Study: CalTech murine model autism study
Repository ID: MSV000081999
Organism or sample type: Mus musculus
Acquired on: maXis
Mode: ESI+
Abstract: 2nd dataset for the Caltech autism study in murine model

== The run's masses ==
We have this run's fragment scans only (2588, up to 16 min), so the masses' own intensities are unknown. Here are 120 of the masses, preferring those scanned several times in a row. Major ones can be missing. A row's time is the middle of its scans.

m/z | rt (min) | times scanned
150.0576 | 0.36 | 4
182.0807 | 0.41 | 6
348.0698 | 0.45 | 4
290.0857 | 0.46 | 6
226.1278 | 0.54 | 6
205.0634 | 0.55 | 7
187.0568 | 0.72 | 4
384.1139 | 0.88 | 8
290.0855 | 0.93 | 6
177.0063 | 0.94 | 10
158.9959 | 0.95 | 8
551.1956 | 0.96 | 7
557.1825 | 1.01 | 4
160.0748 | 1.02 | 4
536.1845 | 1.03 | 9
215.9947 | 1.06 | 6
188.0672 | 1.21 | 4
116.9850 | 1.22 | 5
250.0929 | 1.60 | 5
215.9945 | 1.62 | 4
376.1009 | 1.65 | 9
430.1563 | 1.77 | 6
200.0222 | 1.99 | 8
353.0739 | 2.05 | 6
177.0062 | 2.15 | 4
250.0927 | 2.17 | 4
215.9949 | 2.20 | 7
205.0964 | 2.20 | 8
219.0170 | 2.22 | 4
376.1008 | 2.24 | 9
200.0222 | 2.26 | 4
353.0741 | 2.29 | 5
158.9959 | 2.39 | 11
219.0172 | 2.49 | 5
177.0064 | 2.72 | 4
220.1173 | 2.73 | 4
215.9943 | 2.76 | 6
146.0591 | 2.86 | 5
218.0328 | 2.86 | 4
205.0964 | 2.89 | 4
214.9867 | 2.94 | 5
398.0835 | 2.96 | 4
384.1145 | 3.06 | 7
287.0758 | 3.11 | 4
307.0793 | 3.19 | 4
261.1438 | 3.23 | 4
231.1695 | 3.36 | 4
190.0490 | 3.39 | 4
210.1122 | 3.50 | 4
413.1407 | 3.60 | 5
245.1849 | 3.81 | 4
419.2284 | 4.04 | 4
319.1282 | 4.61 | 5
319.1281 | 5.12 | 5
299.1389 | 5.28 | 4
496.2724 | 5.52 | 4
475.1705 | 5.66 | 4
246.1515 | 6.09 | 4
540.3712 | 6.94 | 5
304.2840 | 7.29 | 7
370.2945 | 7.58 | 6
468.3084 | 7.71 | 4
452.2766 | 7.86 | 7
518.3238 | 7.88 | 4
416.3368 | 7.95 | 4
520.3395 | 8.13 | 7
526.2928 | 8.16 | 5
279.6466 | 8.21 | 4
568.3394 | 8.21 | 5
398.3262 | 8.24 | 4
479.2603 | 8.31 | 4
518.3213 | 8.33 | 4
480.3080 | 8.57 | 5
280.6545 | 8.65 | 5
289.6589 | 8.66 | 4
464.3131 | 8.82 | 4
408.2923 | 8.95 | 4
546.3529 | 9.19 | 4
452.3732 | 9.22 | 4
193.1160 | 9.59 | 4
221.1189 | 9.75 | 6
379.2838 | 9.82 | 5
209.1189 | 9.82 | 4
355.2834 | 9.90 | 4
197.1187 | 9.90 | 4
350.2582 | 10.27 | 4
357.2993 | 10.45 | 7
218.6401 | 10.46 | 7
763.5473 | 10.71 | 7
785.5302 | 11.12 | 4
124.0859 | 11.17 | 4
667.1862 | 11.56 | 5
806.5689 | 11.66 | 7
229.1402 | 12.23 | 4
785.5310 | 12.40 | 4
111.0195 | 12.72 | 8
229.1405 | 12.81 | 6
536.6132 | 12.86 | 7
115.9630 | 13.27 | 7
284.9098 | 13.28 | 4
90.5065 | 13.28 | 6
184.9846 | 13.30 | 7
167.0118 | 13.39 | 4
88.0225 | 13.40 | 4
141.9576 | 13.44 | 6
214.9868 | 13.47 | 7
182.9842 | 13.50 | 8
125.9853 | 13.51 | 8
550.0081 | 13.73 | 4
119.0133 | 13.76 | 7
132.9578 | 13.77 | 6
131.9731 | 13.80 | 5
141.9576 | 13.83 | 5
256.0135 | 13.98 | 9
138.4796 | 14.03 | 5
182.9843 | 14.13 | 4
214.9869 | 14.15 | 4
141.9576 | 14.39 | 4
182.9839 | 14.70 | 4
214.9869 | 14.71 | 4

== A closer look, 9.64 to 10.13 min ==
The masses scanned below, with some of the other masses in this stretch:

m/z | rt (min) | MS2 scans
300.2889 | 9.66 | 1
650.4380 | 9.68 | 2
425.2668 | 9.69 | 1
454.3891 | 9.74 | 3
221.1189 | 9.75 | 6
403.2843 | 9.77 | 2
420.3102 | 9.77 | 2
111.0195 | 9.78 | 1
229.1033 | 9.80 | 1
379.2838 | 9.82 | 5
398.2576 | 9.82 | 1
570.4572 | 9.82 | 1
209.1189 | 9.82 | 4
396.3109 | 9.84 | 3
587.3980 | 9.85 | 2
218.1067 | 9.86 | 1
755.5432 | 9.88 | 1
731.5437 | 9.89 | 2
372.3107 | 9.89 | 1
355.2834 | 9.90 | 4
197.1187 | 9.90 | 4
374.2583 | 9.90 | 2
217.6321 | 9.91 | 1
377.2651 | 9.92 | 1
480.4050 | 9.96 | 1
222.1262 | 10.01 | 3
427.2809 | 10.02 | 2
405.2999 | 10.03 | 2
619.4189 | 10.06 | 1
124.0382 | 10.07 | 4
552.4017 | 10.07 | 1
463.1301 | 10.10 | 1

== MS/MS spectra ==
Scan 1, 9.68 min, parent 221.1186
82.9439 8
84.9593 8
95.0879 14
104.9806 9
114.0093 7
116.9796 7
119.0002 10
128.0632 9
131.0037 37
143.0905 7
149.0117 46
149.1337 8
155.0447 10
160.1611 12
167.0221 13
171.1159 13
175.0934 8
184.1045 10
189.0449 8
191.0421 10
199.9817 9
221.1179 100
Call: Unknown.

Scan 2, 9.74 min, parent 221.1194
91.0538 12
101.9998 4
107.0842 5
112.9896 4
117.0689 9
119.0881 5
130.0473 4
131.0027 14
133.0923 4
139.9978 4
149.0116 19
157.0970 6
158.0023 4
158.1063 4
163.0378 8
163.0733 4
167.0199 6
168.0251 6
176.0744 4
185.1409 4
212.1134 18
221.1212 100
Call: Mass differences fit HCl to 185.1409.

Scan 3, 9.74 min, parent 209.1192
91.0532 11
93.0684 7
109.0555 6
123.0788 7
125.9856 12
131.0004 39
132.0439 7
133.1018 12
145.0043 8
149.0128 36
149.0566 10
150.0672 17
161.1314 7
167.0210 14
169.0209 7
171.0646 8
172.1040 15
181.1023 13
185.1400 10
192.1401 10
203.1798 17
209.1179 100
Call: Not annotated.

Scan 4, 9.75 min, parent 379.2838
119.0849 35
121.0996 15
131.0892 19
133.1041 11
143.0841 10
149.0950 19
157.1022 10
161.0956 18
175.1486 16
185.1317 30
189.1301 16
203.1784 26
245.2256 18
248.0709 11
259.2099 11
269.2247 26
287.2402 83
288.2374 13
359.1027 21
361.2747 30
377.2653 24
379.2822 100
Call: Best ion formula, uncertain: C23H39O4+.

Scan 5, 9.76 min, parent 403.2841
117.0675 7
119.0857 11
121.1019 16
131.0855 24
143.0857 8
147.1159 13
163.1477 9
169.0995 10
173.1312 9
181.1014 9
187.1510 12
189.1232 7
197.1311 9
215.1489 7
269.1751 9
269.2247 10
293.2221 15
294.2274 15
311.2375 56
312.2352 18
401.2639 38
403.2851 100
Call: Low-mass fragments fit 173.1312 C13H17+, 169.0995 C13H13+, 163.1477 C12H19+, 147.1159 C11H15+.

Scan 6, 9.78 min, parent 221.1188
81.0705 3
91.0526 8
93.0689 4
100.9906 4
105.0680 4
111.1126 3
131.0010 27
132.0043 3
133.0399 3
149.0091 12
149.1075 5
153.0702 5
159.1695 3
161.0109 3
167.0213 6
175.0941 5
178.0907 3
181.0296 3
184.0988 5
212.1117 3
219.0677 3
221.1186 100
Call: Not annotated.

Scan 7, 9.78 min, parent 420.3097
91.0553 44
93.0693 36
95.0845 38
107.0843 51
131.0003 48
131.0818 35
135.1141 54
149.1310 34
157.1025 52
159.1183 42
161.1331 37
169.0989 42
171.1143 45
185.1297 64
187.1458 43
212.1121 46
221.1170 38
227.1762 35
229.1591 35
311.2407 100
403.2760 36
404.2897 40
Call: Best ion formula, uncertain: C25H42NO4+. Some main peaks are unassigned, so the spectrum may be mixed.

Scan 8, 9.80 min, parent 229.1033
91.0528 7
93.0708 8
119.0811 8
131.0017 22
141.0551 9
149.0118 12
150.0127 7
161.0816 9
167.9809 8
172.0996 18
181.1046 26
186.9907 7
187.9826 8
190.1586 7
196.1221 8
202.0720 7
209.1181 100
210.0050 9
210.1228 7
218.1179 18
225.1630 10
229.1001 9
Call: Low-mass fragments fit 119.0811 C4H11N2O2+.

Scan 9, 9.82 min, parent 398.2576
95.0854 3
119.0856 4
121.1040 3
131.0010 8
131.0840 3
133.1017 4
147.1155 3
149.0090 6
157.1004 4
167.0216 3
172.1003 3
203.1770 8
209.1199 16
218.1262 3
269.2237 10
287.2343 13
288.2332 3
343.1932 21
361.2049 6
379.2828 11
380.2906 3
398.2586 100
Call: Low-mass fragments fit 157.1004 C12H13+, 147.1155 C11H15+, 95.0854 C7H11+.

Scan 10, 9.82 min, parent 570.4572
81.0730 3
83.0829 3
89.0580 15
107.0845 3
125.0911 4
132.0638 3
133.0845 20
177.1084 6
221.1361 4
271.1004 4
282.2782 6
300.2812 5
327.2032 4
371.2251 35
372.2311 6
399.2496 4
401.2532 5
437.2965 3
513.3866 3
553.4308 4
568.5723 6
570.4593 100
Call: Low-mass fragments fit 107.0845 C8H11+.

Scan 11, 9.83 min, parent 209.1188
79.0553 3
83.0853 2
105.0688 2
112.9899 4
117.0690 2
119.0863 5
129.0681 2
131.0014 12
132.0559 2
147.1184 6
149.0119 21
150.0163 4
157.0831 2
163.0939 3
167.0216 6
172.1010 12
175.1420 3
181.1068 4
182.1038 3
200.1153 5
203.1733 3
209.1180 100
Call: Low-mass fragments fit 83.0853 C6H11+.

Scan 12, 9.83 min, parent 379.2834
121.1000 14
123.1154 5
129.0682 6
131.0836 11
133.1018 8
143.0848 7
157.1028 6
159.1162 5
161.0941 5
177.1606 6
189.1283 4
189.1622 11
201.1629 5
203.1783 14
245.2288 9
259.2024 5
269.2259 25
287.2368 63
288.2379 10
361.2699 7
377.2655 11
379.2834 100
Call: Composition C23H39O4+; not identified further. This scan alone may not settle the call.

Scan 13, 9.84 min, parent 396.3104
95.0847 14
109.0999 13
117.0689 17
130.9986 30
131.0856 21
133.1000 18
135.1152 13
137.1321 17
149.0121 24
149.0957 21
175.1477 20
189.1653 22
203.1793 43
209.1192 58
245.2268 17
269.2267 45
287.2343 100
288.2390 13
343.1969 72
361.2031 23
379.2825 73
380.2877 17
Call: Tentatively the lipid MG 20:4 (C23H38O4, [M+NH4]+).

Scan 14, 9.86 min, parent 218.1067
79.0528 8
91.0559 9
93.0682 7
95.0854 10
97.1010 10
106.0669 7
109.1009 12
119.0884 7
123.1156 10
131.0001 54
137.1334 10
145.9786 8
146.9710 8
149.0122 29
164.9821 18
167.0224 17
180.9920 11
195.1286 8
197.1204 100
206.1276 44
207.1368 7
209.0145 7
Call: Low-mass fragments fit 109.1009 C8H13+, 97.1010 C7H13+, 95.0854 C7H11+.

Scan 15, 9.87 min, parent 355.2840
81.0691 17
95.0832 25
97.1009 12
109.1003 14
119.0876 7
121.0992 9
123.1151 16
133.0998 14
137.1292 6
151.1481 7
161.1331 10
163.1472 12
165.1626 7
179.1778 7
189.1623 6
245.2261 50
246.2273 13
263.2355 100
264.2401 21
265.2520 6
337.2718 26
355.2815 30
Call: C21H38O4, seen as [M+H]+: MG 18:2.
Peaks: 81.0691 C6H9+; 97.1009 C7H13+; 109.1003 C8H13+; 123.1151 C9H15+; 133.0998 C10H13+; 151.1481 C11H19+; 163.1472 C12H19+; 165.1626 C12H21+; 179.1778 C13H23+; 189.1623 C14H21+; 263.2355 C18H31O+; 265.2520 C18H33O+; 337.2718 C21H37O3+; 355.2815 precursor

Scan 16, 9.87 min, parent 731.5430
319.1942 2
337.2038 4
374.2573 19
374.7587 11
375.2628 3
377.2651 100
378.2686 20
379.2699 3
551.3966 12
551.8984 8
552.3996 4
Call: Appears at about the same time as scan 15, and the two masses fit one molecule, C21H38O4, as [M+H]+ there and [2M+Na]+ here. The ion is then C42H76NaO8+.

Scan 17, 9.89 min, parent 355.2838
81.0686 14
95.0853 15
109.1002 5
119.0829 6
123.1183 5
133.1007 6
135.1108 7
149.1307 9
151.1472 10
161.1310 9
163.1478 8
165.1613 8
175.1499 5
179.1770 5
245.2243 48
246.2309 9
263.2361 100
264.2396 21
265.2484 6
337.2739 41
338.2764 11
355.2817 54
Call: Ion C21H39O4+, likely [M+H]+ of C21H38O4; structure open. Class: Fatty Acyls.
Peaks: 81.0686 C6H9+; 95.0853 C7H11+; 109.1002 C8H13+; 133.1007 C10H13+; 149.1307 C11H17+; 151.1472 C11H19+; 161.1310 C12H17+; 163.1478 C12H19+; 245.2243 C18H29+; 263.2361 C18H31O+; 355.2817 precursor

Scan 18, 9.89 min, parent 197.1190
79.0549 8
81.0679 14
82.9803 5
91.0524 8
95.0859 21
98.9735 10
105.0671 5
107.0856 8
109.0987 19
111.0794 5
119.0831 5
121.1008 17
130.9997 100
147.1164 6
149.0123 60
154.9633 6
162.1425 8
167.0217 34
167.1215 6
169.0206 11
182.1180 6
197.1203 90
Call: Low-mass fragments fit 147.1164 C11H15+, 121.1008 C9H13+.

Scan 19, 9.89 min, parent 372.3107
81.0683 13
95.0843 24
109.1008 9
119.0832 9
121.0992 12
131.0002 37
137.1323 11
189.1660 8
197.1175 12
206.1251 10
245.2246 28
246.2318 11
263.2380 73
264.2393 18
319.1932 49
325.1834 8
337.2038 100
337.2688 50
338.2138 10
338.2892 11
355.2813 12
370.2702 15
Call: Appears at about the same time as scan 15, and together they fit one molecule, C21H38O4, as [M+H]+ there and [M+NH4]+ here. The ion is then C21H42NO4+.

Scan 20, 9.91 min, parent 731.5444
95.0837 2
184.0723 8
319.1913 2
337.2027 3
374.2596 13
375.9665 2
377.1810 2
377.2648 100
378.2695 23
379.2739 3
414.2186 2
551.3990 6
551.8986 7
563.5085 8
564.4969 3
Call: Comes out with scan 15, and together they fit one molecule, C21H38O4, as [M+H]+ there and [2M+Na]+ here. So this ion is probably C42H76NaO8+.
Peaks: 374.2596 C27H34O+•

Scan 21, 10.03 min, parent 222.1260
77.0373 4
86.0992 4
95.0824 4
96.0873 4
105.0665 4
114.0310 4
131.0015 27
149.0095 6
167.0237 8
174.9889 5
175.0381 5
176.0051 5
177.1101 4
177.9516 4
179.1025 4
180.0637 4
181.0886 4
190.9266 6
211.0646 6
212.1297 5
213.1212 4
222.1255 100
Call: No annotation.

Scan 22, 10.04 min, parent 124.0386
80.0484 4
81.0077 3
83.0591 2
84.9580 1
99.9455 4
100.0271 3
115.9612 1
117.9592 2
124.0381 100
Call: Composition C6H6NO2+; not identified further. This scan alone may not settle the call.

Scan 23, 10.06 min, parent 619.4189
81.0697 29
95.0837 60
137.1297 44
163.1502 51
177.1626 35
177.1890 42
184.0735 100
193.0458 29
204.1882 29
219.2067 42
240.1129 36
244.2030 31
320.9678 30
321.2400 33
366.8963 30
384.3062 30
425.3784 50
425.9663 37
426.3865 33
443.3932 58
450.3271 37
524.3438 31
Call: Low-mass fragments fit 81.0697 C6H9+.

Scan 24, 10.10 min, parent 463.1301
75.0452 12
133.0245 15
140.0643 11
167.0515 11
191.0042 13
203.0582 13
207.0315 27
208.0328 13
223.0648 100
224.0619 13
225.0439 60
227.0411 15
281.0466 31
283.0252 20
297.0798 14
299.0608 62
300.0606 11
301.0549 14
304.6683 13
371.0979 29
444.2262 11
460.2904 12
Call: Reads as siloxane background ion.

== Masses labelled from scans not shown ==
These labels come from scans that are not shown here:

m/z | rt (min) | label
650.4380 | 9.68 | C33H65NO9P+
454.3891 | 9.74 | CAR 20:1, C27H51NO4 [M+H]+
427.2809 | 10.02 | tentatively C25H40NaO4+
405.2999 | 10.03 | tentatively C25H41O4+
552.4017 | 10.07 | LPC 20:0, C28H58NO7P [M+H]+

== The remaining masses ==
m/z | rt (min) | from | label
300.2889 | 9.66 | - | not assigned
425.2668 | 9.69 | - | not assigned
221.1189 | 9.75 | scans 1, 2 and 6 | not assigned
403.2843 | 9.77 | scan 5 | not assigned
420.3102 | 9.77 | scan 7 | tentatively C25H42NO4+ (the spectrum may be mixed)
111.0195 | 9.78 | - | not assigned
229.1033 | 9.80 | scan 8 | not assigned
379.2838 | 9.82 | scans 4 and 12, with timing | probably [M+H]+ of the molecule that gives 396.3109 (tentatively MG 20:4)
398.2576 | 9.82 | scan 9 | not assigned
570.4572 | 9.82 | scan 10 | not assigned
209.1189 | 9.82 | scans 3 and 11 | not assigned
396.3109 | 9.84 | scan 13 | tentatively MG 20:4, C23H38O4 [M+NH4]+
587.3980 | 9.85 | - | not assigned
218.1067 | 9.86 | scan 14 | not assigned
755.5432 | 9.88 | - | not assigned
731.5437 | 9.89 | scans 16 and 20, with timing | probably [2M+Na]+ of the molecule that gives 355.2834 (putatively MG 18:2)
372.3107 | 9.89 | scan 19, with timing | probably [M+NH4]+ of the molecule that gives 355.2834 (putatively MG 18:2)
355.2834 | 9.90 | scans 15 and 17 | putatively MG 18:2, C21H38O4 [M+H]+
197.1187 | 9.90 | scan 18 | not assigned
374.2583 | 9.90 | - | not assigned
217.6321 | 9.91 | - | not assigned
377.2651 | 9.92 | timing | probably [M+Na]+ of the molecule that gives 355.2834 (putatively MG 18:2)
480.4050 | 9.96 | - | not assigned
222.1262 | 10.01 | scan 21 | not assigned
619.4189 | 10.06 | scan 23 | not assigned
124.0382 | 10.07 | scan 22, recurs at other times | probably C6H6NO2+ (perhaps background, or a peak's tail)
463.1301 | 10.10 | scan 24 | probably a siloxane background ion

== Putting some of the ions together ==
- At 9.84 min, 2 masses probably come from one molecule, tentatively MG 20:4 (C23H38O4): 396.3109 [M+NH4]+ and 379.2838 [M+H]+.
- At 9.90 min, 4 masses probably come from one molecule, putatively MG 18:2 (C21H38O4): 355.2834 [M+H]+, 377.2651 [M+Na]+, 372.3107 [M+NH4]+ and 731.5437 [2M+Na]+.